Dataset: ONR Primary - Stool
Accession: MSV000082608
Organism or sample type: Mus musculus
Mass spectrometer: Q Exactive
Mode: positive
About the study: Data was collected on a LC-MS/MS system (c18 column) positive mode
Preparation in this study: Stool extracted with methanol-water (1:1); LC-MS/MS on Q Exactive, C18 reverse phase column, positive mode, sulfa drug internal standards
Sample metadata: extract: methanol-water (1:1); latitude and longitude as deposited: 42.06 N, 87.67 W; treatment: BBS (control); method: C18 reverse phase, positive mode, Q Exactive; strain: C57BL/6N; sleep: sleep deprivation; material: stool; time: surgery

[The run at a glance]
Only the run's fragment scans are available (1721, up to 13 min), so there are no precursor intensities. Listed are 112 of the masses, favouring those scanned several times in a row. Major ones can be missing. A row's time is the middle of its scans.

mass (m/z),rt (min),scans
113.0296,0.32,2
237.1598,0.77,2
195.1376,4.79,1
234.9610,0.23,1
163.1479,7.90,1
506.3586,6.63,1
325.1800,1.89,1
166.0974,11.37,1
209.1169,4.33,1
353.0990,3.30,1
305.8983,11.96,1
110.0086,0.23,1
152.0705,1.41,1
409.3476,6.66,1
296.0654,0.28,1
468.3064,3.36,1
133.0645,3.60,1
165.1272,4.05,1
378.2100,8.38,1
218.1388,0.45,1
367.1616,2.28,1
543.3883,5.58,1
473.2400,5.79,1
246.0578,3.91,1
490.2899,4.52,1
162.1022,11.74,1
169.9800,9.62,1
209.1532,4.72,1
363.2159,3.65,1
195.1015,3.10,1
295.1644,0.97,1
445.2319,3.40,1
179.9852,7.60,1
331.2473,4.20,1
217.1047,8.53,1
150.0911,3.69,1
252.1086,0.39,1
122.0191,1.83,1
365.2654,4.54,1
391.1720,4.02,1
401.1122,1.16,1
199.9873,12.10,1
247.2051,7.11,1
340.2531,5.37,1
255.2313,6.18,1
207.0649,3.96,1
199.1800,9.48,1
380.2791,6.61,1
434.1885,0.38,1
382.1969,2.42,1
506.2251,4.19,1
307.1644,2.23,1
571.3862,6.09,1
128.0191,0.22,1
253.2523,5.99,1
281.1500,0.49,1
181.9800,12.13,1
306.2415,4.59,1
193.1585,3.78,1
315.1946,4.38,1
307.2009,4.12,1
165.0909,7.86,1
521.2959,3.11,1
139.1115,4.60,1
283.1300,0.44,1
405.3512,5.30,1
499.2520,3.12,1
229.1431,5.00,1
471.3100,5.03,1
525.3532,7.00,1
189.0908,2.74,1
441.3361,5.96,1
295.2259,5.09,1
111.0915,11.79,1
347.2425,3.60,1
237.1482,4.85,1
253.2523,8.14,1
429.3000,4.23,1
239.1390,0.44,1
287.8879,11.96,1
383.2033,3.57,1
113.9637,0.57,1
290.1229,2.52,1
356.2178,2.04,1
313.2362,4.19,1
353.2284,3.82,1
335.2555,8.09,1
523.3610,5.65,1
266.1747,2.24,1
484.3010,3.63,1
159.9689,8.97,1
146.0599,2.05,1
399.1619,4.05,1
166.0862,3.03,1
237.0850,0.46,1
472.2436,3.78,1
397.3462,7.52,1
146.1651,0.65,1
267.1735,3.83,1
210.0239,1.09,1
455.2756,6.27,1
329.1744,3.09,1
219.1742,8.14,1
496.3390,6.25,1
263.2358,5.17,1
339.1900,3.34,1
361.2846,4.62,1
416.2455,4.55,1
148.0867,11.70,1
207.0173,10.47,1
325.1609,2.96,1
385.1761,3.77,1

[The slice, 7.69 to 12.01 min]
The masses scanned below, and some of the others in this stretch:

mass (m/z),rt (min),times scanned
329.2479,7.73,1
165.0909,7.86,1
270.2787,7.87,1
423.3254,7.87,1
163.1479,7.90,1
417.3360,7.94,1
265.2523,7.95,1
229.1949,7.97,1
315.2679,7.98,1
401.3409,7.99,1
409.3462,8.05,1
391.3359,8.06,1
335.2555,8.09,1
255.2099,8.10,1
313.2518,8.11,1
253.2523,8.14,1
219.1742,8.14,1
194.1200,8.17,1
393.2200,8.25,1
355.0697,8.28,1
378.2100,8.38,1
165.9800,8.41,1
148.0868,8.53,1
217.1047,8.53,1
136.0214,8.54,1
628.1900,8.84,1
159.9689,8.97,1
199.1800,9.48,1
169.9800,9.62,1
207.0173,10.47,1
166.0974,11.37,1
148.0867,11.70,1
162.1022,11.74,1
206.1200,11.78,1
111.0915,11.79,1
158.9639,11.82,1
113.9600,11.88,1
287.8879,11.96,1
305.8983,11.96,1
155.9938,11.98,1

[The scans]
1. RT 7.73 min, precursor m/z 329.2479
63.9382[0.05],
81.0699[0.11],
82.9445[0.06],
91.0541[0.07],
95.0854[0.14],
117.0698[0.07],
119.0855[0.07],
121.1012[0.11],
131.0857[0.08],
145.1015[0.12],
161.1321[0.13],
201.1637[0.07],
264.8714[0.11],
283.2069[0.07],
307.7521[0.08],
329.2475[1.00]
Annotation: Tentative composition C22H33O2+. (p = 0.90).
Peak formulas, by exact mass:
  81.0699: C6H9+
  91.0541: C7H7+
  95.0854: C7H11+
  117.0698: C9H9+
  119.0855: C9H11+
  121.1012: C9H13+
  131.0857: C10H11+
  145.1015: C11H13+
  161.1321: C12H17+
  201.1637: C15H21+
  329.2475: C22H33O2+ precursor

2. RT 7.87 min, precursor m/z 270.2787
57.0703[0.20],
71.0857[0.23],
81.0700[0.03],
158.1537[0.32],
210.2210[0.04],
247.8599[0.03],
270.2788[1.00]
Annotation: Likely formula C17H35NO ([M+H]+, ion C17H36NO+). (p = 0.97).
Peak formulas, by exact mass:
  57.0703: C4H9+
  71.0857: C5H11+
  81.0700: C6H9+
  158.1537: C9H20NO+
  210.2210: C14H28N+ loss of C3H8O
  270.2788: C17H36NO+ precursor
Structure candidates for C17H35NO [M+H]+, most likely first:
  N,N-bis(2-ethylhexyl)formamide, CCCCC(CC)CN(C=O)CC(CC)CCCC: 0.28
  N,N-dioctylformamide, CCCCCCCCN(C=O)CCCCCCCC: 0.06
  N-octylnonanamide, CCCCCCCCNC(=O)CCCCCCCC: 0.04
  something else: 0.62

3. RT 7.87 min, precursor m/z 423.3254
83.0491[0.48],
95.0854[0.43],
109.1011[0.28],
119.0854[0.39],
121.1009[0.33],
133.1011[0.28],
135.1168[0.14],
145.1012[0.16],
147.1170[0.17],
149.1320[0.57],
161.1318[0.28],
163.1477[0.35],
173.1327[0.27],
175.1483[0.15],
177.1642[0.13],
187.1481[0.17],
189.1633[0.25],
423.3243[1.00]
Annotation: Tentative composition C29H43O2+. (p = 0.80).
Peak formulas, by exact mass:
  83.0491: C5H7O+
  95.0854: C7H11+
  109.1011: C8H13+
  119.0854: C9H11+
  121.1009: C9H13+
  133.1011: C10H13+
  135.1168: C10H15+
  145.1012: C11H13+
  147.1170: C11H15+
  149.1320: C11H17+
  161.1318: C12H17+
  163.1477: C12H19+
  173.1327: C13H17+
  175.1483: C13H19+
  177.1642: C13H21+
  187.1481: C14H19+
  189.1633: C14H21+
  423.3243: C29H43O2+ precursor

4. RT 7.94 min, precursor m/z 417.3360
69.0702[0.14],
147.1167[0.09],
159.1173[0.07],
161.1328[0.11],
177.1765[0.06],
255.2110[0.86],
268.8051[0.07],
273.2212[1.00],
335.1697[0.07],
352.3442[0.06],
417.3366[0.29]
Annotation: Tigogenin, C27H44O3, [M+H]+, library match (level 2). SMILES CC1CCC2(OC1)OC1CC3C4CCC5CC(O)CCC5(C)C4CCC3(C)C1C2C. Compound class: Prenol lipids.
Peak formulas, by exact mass:
  69.0702: C5H9+
  147.1167: C11H15+
  159.1173: C12H15+
  161.1328: C12H17+
  255.2110: C19H27+
  273.2212: C19H29O+
  417.3366: C27H45O3+ precursor

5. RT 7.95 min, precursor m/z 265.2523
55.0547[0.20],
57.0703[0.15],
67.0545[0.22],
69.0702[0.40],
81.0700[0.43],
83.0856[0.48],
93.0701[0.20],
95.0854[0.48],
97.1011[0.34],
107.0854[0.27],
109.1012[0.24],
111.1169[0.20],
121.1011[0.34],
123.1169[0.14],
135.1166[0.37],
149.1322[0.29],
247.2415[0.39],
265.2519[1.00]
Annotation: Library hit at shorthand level: FA 18:1 | C18H34O2 | [M+H-H2O]+. (fatty acid).
Peak formulas, by exact mass:
  55.0547: C4H7+
  57.0703: C4H9+
  67.0545: C5H7+
  69.0702: C5H9+
  81.0700: C6H9+
  83.0856: C6H11+
  93.0701: C7H9+
  95.0854: C7H11+
  97.1011: C7H13+
  107.0854: C8H11+
  109.1012: C8H13+
  111.1169: C8H15+
  121.1011: C9H13+
  123.1169: C9H15+
  135.1166: C10H15+
  149.1322: C11H17+
  247.2415: C18H31+ loss of H2O
  265.2519: C18H33O+ precursor

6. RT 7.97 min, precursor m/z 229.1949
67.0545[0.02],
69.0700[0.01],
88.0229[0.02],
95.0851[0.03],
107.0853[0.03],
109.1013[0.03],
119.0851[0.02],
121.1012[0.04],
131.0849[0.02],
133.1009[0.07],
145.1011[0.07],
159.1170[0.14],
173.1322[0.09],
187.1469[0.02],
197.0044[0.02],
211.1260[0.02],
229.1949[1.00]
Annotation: Composition C17H25+; not identified further. (p = 0.99).
Peak formulas, by exact mass:
  67.0545: C5H7+
  69.0700: C5H9+
  95.0851: C7H11+
  107.0853: C8H11+
  109.1013: C8H13+
  119.0851: C9H11+
  121.1012: C9H13+
  131.0849: C10H11+ loss of C7H14
  133.1009: C10H13+ loss of C7H12
  145.1011: C11H13+ loss of C6H12
  159.1170: C12H15+ loss of C5H10
  173.1322: C13H17+ loss of C4H8
  229.1949: C17H25+ precursor

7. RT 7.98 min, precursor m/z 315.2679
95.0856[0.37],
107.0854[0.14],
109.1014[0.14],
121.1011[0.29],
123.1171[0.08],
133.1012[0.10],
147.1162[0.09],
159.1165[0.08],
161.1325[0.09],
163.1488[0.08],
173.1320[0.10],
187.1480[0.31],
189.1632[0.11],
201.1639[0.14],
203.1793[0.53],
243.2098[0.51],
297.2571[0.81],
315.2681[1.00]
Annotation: Composition C22H35O+; not identified further. (p = 1.00). Class: Steroids and steroid derivatives.
Peak formulas, by exact mass:
  95.0856: C7H11+
  107.0854: C8H11+
  109.1014: C8H13+
  121.1011: C9H13+
  123.1171: C9H15+
  133.1012: C10H13+
  147.1162: C11H15+
  159.1165: C12H15+
  161.1325: C12H17+
  163.1488: C12H19+
  173.1320: C13H17+
  187.1480: C14H19+
  189.1632: C14H21+
  201.1639: C15H21+
  203.1793: C15H23+
  243.2098: C18H27+ loss of C4H8O
  297.2571: C22H33+ loss of H2O
  315.2681: C22H35O+ precursor

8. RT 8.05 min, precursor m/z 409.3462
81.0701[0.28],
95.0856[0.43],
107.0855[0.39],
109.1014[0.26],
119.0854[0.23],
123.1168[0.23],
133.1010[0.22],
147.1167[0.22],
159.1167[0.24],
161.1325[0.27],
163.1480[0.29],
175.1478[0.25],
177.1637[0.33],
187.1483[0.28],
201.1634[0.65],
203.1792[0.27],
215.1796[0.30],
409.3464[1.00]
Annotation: Composition C29H45O+; not identified further. (p = 1.00).
Peak formulas, by exact mass:
  81.0701: C6H9+
  95.0856: C7H11+
  107.0855: C8H11+
  109.1014: C8H13+
  119.0854: C9H11+
  123.1168: C9H15+
  133.1010: C10H13+
  147.1167: C11H15+
  159.1167: C12H15+
  161.1325: C12H17+
  163.1480: C12H19+
  175.1478: C13H19+
  177.1637: C13H21+
  187.1483: C14H19+
  201.1634: C15H21+
  203.1792: C15H23+
  215.1796: C16H23+
  409.3464: C29H45O+ precursor

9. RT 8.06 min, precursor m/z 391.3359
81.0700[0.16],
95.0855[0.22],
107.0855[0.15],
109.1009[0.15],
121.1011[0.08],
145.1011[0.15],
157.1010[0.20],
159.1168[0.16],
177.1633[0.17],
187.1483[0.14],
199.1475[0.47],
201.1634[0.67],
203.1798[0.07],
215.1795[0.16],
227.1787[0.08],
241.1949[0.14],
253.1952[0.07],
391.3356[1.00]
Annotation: Composition C29H43+; not identified further. Another ion of the same compound would help confirm this. (p = 0.92).
Peak formulas, by exact mass:
  81.0700: C6H9+
  95.0855: C7H11+
  107.0855: C8H11+
  109.1009: C8H13+
  121.1011: C9H13+
  145.1011: C11H13+
  157.1010: C12H13+
  159.1168: C12H15+
  177.1633: C13H21+
  187.1483: C14H19+
  199.1475: C15H19+
  201.1634: C15H21+
  203.1798: C15H23+
  215.1795: C16H23+
  227.1787: C17H23+
  241.1949: C18H25+
  253.1952: C19H25+
  391.3356: C29H43+ precursor

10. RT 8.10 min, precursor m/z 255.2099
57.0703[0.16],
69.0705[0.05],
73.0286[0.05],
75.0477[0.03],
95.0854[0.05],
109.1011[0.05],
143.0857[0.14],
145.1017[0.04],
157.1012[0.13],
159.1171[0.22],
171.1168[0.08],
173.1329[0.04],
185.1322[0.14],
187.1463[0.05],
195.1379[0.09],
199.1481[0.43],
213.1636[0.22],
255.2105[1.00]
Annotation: Composition C19H27+; not identified further. (p = 1.00).
Peak formulas, by exact mass:
  57.0703: C4H9+
  69.0705: C5H9+
  95.0854: C7H11+
  109.1011: C8H13+
  143.0857: C11H11+
  145.1017: C11H13+
  157.1012: C12H13+ loss of C7H14
  159.1171: C12H15+ loss of C7H12
  171.1168: C13H15+ loss of C6H12
  173.1329: C13H17+ loss of C6H10
  185.1322: C14H17+ loss of C5H10
  199.1481: C15H19+ loss of C4H8
  213.1636: C16H21+ loss of C3H6
  255.2105: C19H27+ precursor

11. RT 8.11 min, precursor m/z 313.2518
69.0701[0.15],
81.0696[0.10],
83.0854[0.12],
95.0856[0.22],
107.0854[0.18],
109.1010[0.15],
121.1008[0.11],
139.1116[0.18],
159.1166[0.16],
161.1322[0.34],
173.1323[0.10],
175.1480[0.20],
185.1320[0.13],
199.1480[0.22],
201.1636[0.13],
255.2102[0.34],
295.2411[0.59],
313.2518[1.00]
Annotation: Composition C22H33O+; not identified further. (p = 0.98).
Peak formulas, by exact mass:
  69.0701: C5H9+
  81.0696: C6H9+
  83.0854: C6H11+
  95.0856: C7H11+
  107.0854: C8H11+
  109.1010: C8H13+
  121.1008: C9H13+
  139.1116: C9H15O+
  159.1166: C12H15+
  161.1322: C12H17+
  173.1323: C13H17+
  175.1480: C13H19+
  185.1320: C14H17+
  199.1480: C15H19+
  201.1636: C15H21+
  255.2102: C19H27+ loss of C3H6O
  295.2411: C22H31+ loss of H2O
  313.2518: C22H33O+ precursor
Structure candidates, most likely first:
  CC(C=O)C1CCC2C3=CC=C4CCCCC4(C)C3CCC21C as [M+H]+: 0.11
  CC(C=O)C1CCC2C3CC=C4CC(O)CCC4(C)C3CCC12C as [M+H-H2O]+: 0.08
  CC(=O)C1CCC2C3=CC=C4CC(C)CCC4(C)C3CCC12C as [M+H]+: 0.04
  CC(=O)C1C(C)CC2C3CCC4CC=CCC4(C)C3=CCC21C as [M+H]+: 0.04
  something else: 0.73

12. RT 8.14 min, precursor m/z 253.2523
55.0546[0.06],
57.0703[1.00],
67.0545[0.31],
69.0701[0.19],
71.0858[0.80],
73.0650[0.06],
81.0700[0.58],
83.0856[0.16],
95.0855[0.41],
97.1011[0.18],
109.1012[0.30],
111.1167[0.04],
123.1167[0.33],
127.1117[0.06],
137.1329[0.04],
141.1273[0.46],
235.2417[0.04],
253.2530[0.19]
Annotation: Composition C17H33O+; not identified further. (p = 1.00). Class: Fatty Acyls.
Peak formulas, by exact mass:
  55.0546: C4H7+
  57.0703: C4H9+
  67.0545: C5H7+
  69.0701: C5H9+
  71.0858: C5H11+
  73.0650: C4H9O+
  81.0700: C6H9+
  83.0856: C6H11+
  95.0855: C7H11+
  97.1011: C7H13+
  109.1012: C8H13+
  111.1167: C8H15+
  123.1167: C9H15+
  127.1117: C8H15O+
  141.1273: C9H17O+
  235.2417: C17H31+ loss of H2O
  253.2530: C17H33O+ precursor

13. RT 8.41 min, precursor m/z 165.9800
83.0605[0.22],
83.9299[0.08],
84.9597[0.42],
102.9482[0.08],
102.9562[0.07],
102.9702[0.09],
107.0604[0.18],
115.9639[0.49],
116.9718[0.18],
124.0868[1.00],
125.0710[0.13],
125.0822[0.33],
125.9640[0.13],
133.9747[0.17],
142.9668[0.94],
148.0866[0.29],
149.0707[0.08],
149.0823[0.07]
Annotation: No confident match or formula.

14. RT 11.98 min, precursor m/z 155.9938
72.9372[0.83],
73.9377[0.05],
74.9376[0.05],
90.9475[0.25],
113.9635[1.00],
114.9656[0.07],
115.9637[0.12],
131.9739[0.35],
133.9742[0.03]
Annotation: Likely inorganic or metal-containing ion. (p = 0.80)

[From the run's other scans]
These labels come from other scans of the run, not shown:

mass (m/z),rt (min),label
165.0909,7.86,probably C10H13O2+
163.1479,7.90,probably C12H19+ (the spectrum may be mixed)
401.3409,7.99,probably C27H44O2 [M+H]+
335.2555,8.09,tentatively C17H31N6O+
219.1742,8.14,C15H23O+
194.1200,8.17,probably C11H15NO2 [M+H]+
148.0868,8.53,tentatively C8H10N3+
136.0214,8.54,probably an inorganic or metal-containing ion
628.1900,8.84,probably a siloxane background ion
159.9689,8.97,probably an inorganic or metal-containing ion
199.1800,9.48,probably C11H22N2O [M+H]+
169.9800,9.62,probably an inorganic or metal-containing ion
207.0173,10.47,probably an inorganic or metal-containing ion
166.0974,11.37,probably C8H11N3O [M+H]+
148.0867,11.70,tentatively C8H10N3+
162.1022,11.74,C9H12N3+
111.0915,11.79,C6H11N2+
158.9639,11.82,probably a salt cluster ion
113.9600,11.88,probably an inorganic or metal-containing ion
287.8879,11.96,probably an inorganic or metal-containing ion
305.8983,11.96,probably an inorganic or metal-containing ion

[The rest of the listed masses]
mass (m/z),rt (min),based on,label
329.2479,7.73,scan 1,tentatively C22H33O2+
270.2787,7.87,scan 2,probably C17H35NO [M+H]+
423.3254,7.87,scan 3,tentatively C29H43O2+
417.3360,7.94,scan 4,"putatively Tigogenin, C27H44O3 [M+H]+"
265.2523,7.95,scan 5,"putatively FA 18:1, C18H34O2 [M+H-H2O]+"
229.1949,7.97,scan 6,C17H25+
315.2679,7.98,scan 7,C22H35O+
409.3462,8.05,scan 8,C29H45O+
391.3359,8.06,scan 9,probably C29H43+
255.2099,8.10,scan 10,C19H27+
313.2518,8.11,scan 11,C22H33O+
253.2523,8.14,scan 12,C17H33O+
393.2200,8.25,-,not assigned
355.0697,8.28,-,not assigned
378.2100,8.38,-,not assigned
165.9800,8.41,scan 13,not assigned
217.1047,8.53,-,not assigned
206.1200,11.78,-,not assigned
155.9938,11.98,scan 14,probably an inorganic or metal-containing ion